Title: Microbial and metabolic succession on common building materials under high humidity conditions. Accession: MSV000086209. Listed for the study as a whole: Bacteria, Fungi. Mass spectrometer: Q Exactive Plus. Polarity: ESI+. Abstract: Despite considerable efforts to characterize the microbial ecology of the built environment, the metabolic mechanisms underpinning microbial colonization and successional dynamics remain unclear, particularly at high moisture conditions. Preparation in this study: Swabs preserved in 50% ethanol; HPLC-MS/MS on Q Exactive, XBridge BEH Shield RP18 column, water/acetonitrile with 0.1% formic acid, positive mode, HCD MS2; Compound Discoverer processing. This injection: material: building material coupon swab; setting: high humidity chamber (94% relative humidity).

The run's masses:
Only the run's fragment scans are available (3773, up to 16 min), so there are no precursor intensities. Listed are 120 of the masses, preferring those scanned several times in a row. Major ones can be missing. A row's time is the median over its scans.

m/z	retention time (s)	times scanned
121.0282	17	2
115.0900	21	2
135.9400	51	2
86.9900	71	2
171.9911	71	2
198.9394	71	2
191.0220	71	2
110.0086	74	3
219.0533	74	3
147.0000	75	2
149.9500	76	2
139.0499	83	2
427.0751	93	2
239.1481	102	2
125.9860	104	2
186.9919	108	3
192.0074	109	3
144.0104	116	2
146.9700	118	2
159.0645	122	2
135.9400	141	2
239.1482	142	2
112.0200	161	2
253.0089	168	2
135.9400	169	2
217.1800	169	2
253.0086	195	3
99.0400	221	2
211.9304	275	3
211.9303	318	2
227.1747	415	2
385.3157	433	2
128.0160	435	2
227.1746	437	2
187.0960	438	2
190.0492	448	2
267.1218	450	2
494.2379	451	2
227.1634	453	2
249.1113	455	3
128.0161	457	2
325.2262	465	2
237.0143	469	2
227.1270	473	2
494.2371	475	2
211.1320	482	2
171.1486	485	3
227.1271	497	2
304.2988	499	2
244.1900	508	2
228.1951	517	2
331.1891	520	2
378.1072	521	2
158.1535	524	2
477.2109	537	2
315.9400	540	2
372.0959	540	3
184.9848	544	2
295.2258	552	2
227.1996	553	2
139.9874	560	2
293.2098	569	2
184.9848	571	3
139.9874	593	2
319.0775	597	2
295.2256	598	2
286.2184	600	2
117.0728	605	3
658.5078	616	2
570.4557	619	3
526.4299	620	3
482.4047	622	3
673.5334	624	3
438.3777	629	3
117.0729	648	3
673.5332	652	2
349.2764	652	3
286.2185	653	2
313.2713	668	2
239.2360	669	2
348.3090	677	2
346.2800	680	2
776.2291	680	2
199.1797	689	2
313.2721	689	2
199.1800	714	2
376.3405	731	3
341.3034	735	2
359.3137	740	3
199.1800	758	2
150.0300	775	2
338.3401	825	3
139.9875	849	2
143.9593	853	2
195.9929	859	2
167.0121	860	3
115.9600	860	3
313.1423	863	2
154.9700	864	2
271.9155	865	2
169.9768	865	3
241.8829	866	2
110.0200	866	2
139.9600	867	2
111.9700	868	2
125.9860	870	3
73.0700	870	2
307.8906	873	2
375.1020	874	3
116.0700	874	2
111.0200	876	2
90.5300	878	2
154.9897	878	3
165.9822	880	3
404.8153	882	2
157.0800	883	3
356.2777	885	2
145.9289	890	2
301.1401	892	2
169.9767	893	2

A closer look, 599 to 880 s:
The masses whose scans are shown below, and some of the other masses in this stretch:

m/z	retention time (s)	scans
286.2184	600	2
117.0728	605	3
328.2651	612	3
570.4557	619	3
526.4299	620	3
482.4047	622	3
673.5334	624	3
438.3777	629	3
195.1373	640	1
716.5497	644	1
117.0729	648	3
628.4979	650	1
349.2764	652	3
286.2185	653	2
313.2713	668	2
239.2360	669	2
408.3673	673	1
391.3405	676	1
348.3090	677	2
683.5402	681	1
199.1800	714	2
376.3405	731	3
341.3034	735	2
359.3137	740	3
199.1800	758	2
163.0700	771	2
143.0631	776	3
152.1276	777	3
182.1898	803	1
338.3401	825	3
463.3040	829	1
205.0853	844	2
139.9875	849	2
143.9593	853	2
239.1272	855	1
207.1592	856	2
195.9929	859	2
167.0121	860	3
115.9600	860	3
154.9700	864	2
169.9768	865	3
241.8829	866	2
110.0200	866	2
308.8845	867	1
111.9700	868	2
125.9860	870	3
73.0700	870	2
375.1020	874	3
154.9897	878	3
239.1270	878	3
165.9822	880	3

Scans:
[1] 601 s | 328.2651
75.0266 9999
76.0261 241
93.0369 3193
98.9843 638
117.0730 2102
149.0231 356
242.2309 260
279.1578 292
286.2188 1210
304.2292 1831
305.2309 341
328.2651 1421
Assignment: Neutral losses: C3H6 to 286.2188. Candidate ion formulas, none certain: C19H38NOS+, score 0.18.

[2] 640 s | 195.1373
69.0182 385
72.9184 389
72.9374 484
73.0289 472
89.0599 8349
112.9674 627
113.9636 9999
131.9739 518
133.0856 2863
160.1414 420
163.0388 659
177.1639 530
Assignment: Tentative composition C12H19O2+. Another ion of the same compound would help confirm this. Some main peaks are unassigned, so the spectrum may be mixed.

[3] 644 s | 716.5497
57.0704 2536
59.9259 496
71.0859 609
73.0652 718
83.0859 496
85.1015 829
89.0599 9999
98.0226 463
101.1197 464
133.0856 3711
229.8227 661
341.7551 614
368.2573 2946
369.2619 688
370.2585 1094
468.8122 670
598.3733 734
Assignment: Composition C36H78NO12+; not identified further. Confidence 0.96. Likely class: Organooxygen compounds.
Peak formulas, by exact mass: 370.2585 = C20H36NO5+; 368.2573 = C24H34NO2+; 133.0856 = C6H13O3+; 89.0599 = C4H9O2+; 85.1015 = C6H13+; 83.0859 = C6H11+; 73.0652 = C4H9O+; 71.0859 = C5H11+; 57.0704 = C4H9+

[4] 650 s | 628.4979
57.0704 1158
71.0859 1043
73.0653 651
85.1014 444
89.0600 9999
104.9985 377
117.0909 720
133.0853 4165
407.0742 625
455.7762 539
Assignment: C32H70NO10+; most likely C32H66O10 as [M+NH4]+. No structure assigned. Confidence 0.94.
Ranked candidates for C32H66O10 [M+NH4]+: CCCCCCCCCCCCCCOCCOCCOCCOCCOCCOCCOCCOCCOCCO (0.50); none of these (0.50)
Peak formulas, by exact mass: 133.0853 = C6H13O3+; 117.0909 = C6H13O2+; 89.0600 = C4H9O2+; 85.1014 = C6H13+; 73.0653 = C4H9O+; 71.0859 = C5H11+; 57.0704 = C4H9+

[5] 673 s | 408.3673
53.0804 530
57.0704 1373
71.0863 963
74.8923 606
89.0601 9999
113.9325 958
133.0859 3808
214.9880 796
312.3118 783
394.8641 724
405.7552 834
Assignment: [M+NH4]+ of C22H46O5; a weak lead is 2-[2-[2-(2-tetradecoxyethoxy)ethoxy]ethoxy]ethanol, CCCCCCCCCCCCCCOCCOCCOCCOCCO or something close to it. Confidence 0.58. Likely class: Organooxygen compounds.
Peak formulas, by exact mass: 71.0863 = C5H11+; 57.0704 = C4H9+

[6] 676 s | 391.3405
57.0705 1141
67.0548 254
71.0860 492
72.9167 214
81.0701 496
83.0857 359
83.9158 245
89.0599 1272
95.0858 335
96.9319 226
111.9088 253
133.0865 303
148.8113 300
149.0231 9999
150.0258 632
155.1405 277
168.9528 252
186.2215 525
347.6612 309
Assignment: Tentative composition C22H47O5+.

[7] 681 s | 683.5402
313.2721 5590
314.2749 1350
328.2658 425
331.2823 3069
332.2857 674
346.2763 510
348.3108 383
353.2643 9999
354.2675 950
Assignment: Likely the lipid MG 16:0 (C19H38O4, [2M+Na]+). Another ion of the same compound would help confirm this. Confidence 0.83.
Peak formulas, by exact mass: 353.2643 = C19H38NaO4+; 331.2823 = C19H39O4+; 313.2721 = C19H37O3+

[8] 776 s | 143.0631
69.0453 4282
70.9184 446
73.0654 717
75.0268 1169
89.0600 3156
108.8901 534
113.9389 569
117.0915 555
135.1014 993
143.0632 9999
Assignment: Tentative composition C6H11N2S+.

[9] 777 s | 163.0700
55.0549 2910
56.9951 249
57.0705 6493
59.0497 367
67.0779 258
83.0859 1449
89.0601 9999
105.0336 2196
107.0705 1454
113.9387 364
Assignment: Low-mass fragments fit 107.0705 C4H11O3+, 89.0601 C4H9O2+. Often a marker: 89.0601 (polyethylene glycol unit); isomers are possible. Candidate ion formulas, none certain: C5H11N2O4+, score 0.47.

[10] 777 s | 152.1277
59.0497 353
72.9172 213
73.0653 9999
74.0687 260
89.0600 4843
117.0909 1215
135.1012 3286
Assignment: [M+NH4]+ of C6H14O3, probably 2-(2-Ethoxyethoxy)ethanol, CCOCCOCCO. Confidence 0.81.
Ranked candidates for C6H14O3 [M+NH4]+: 2-(2-Ethoxyethoxy)ethanol, CCOCCOCCO (0.81); none of these (0.19)
Peak formulas, by exact mass: 135.1012 = C6H15O3+ (NH3 lost); 117.0909 = C6H13O2+ (H2O + NH3 lost); 89.0600 = C4H9O2+; 73.0653 = C4H9O+

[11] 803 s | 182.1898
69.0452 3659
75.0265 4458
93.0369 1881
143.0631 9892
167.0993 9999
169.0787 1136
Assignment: Composition C12H24N+; not identified further. Some main peaks are unassigned, so the spectrum may be mixed.

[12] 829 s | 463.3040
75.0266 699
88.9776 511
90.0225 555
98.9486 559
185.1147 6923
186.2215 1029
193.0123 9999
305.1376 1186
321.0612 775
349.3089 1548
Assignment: Tentative composition C27H43O6+. Confidence 0.77.
Peak formulas, by exact mass: 349.3089 = C23H41O2+; 305.1376 = C17H21O5+; 193.0123 = C9H5O5+

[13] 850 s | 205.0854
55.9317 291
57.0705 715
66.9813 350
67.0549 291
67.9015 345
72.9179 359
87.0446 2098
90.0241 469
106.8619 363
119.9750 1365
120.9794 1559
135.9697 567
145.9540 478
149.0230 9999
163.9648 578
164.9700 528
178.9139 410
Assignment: Composition C12H13O3+; not identified further. Confidence 0.94.
Ranked candidates for C12H14O4 [M+H-H2O]+: Diethyl phthalate, CCOC(=O)c1ccccc1C(=O)OCC (0.20); Monobutyl phthalate, CCCCOC(=O)c1ccccc1C(=O)O (0.08); none of these (0.72)
Peak formulas, by exact mass: 149.0230 = C8H5O3+ (C4H8 lost); 87.0446 = C4H7O2+; 57.0705 = C4H9+

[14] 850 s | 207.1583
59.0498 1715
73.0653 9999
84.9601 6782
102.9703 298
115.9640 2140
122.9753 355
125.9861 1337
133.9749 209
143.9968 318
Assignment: C10H23O4+; most likely C10H22O4 as [M+H]+. No structure assigned. Confidence 0.94. Likely class: Organooxygen compounds.
Ranked candidates for C10H22O4 [M+H]+: COCC(C)OCC(C)OCC(C)O (0.29); 2-[2-(2-methoxypropoxy)propoxy]propan-1-ol, COC(C)COC(C)COC(C)CO (0.11); 2-[1-(1-methoxypropan-2-yloxy)propan-2-yloxy]propan-1-ol, COCC(C)OCC(C)OC(C)CO (0.04); 1-[1-(2-methoxypropoxy)propan-2-yloxy]propan-2-ol, COC(C)COCC(C)OCC(C)O (0.04); none of these (0.52)
Peak formulas, by exact mass: 73.0653 = C4H9O+; 59.0498 = C3H7O+

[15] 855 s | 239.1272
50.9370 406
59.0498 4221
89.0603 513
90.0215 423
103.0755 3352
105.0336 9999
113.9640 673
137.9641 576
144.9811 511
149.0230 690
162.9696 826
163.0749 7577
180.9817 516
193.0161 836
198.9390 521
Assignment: C13H19O4+; most likely C13H18O4 as [M+H]+. No structure assigned. Confidence 0.97.
Ranked candidates for C13H18O4 [M+H]+: 2-[2-(2-methoxyethoxy)ethoxy]-1-phenylethanone, COCCOCCOCC(=O)c1ccccc1 (0.14); 1-(2-hydroxypropoxy)propan-2-yl benzoate, CC(O)COCC(C)OC(=O)c1ccccc1 (0.09); none of these (0.77)
Peak formulas, by exact mass: 163.0749 = C10H11O2+ (C3H8O2 lost); 105.0336 = C7H5O+; 103.0755 = C5H11O2+; 89.0603 = C4H9O2+; 59.0498 = C3H7O+

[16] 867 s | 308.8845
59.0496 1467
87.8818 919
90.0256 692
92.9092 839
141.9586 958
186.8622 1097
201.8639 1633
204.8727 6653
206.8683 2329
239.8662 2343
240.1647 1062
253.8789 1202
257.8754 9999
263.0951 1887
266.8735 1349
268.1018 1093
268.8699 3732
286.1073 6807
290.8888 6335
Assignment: Neutral losses: C2H2O to 266.8735. Low-mass fragments fit 59.0496 C3H7O+.

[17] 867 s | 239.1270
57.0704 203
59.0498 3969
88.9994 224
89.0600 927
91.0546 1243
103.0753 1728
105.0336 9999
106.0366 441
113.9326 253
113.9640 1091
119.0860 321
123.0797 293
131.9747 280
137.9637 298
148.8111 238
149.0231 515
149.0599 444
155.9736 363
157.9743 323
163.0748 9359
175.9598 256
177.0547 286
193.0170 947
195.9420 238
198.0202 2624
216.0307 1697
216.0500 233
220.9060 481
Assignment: C13H19O4+; most likely C13H18O4 as [M+H]+. No structure assigned. Confidence 0.96.
Ranked candidates for C13H18O4 [M+H]+: 2-[2-(2-methoxyethoxy)ethoxy]-1-phenylethanone, COCCOCCOCC(=O)c1ccccc1 (0.14); 1-(2-hydroxypropoxy)propan-2-yl benzoate, CC(O)COCC(C)OC(=O)c1ccccc1 (0.09); none of these (0.77)
Peak formulas, by exact mass: 163.0748 = C10H11O2+ (C3H8O2 lost); 149.0599 = C9H9O2+ (C4H10O2 lost); 105.0336 = C7H5O+; 103.0753 = C5H11O2+; 91.0546 = C7H7+; 89.0600 = C4H9O2+; 59.0498 = C3H7O+

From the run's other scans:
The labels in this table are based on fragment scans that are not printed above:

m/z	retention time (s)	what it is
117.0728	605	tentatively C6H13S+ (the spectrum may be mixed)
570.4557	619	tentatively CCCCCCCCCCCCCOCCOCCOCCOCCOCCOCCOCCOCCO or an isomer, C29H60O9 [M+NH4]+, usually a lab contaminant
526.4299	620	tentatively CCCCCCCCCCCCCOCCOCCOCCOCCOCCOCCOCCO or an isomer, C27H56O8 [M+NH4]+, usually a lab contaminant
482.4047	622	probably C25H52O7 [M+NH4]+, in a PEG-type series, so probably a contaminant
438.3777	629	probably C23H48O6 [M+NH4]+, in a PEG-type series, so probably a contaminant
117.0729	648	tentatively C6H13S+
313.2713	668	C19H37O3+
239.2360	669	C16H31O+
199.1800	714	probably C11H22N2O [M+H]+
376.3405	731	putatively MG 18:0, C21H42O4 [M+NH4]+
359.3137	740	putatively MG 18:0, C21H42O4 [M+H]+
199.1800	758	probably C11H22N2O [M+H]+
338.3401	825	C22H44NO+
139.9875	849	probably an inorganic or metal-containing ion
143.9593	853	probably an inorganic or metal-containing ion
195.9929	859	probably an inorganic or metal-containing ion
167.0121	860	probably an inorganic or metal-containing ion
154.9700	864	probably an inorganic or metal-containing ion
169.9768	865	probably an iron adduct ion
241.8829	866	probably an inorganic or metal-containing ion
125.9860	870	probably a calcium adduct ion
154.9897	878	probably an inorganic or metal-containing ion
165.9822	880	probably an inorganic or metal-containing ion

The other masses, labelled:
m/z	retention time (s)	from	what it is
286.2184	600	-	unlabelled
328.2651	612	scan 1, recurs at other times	unlabelled (perhaps background, or a peak's tail)
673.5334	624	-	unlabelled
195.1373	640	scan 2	tentatively C12H19O2+ (the spectrum may be mixed)
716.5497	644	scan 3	C36H78NO12+
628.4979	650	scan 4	probably C32H66O10 [M+NH4]+
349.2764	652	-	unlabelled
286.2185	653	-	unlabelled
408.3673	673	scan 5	tentatively 2-[2-[2-(2-tetradecoxyethoxy)ethoxy]ethoxy]ethanol or an isomer, C22H46O5 [M+NH4]+, usually a lab contaminant
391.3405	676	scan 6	tentatively C22H47O5+
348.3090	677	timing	probably [M+NH4]+ of the molecule that gives 683.5402 (likely MG 16:0)
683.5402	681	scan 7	likely MG 16:0, C19H38O4 [2M+Na]+
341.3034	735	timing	probably [M+H-H2O]+ of the molecule that gives 359.3137 (putatively MG 18:0)
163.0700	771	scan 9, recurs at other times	unlabelled (perhaps background, or a peak's tail)
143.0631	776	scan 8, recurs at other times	tentatively C6H11N2S+ (perhaps background, or a peak's tail)
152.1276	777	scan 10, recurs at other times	likely 2-(2-Ethoxyethoxy)ethanol, C6H14O3 [M+NH4]+, usually a lab contaminant (perhaps background, or a peak's tail)
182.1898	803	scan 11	probably C12H24N+ (the spectrum may be mixed)
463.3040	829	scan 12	tentatively C27H43O6+
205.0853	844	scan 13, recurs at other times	C12H13O3+ (perhaps background, or a peak's tail)
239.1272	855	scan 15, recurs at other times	probably C13H18O4 [M+H]+ (perhaps background, or a peak's tail)
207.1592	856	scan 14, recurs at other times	probably C10H22O4 [M+H]+ (perhaps background, or a peak's tail)
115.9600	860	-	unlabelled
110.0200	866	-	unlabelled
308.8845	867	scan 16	unlabelled
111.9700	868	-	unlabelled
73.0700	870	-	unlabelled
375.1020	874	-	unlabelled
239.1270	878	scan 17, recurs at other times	probably C13H18O4 [M+H]+ (perhaps background, or a peak's tail)

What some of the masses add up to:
- At 681 s, 2 masses probably come from one molecule, likely MG 16:0 (C19H38O4): 683.5402 [2M+Na]+ and 348.3090 [M+NH4]+.
- At 740 s, 2 masses probably come from one molecule, putatively MG 18:0 (C21H42O4): 359.3137 [M+H]+ and 341.3034 [M+H-H2O]+.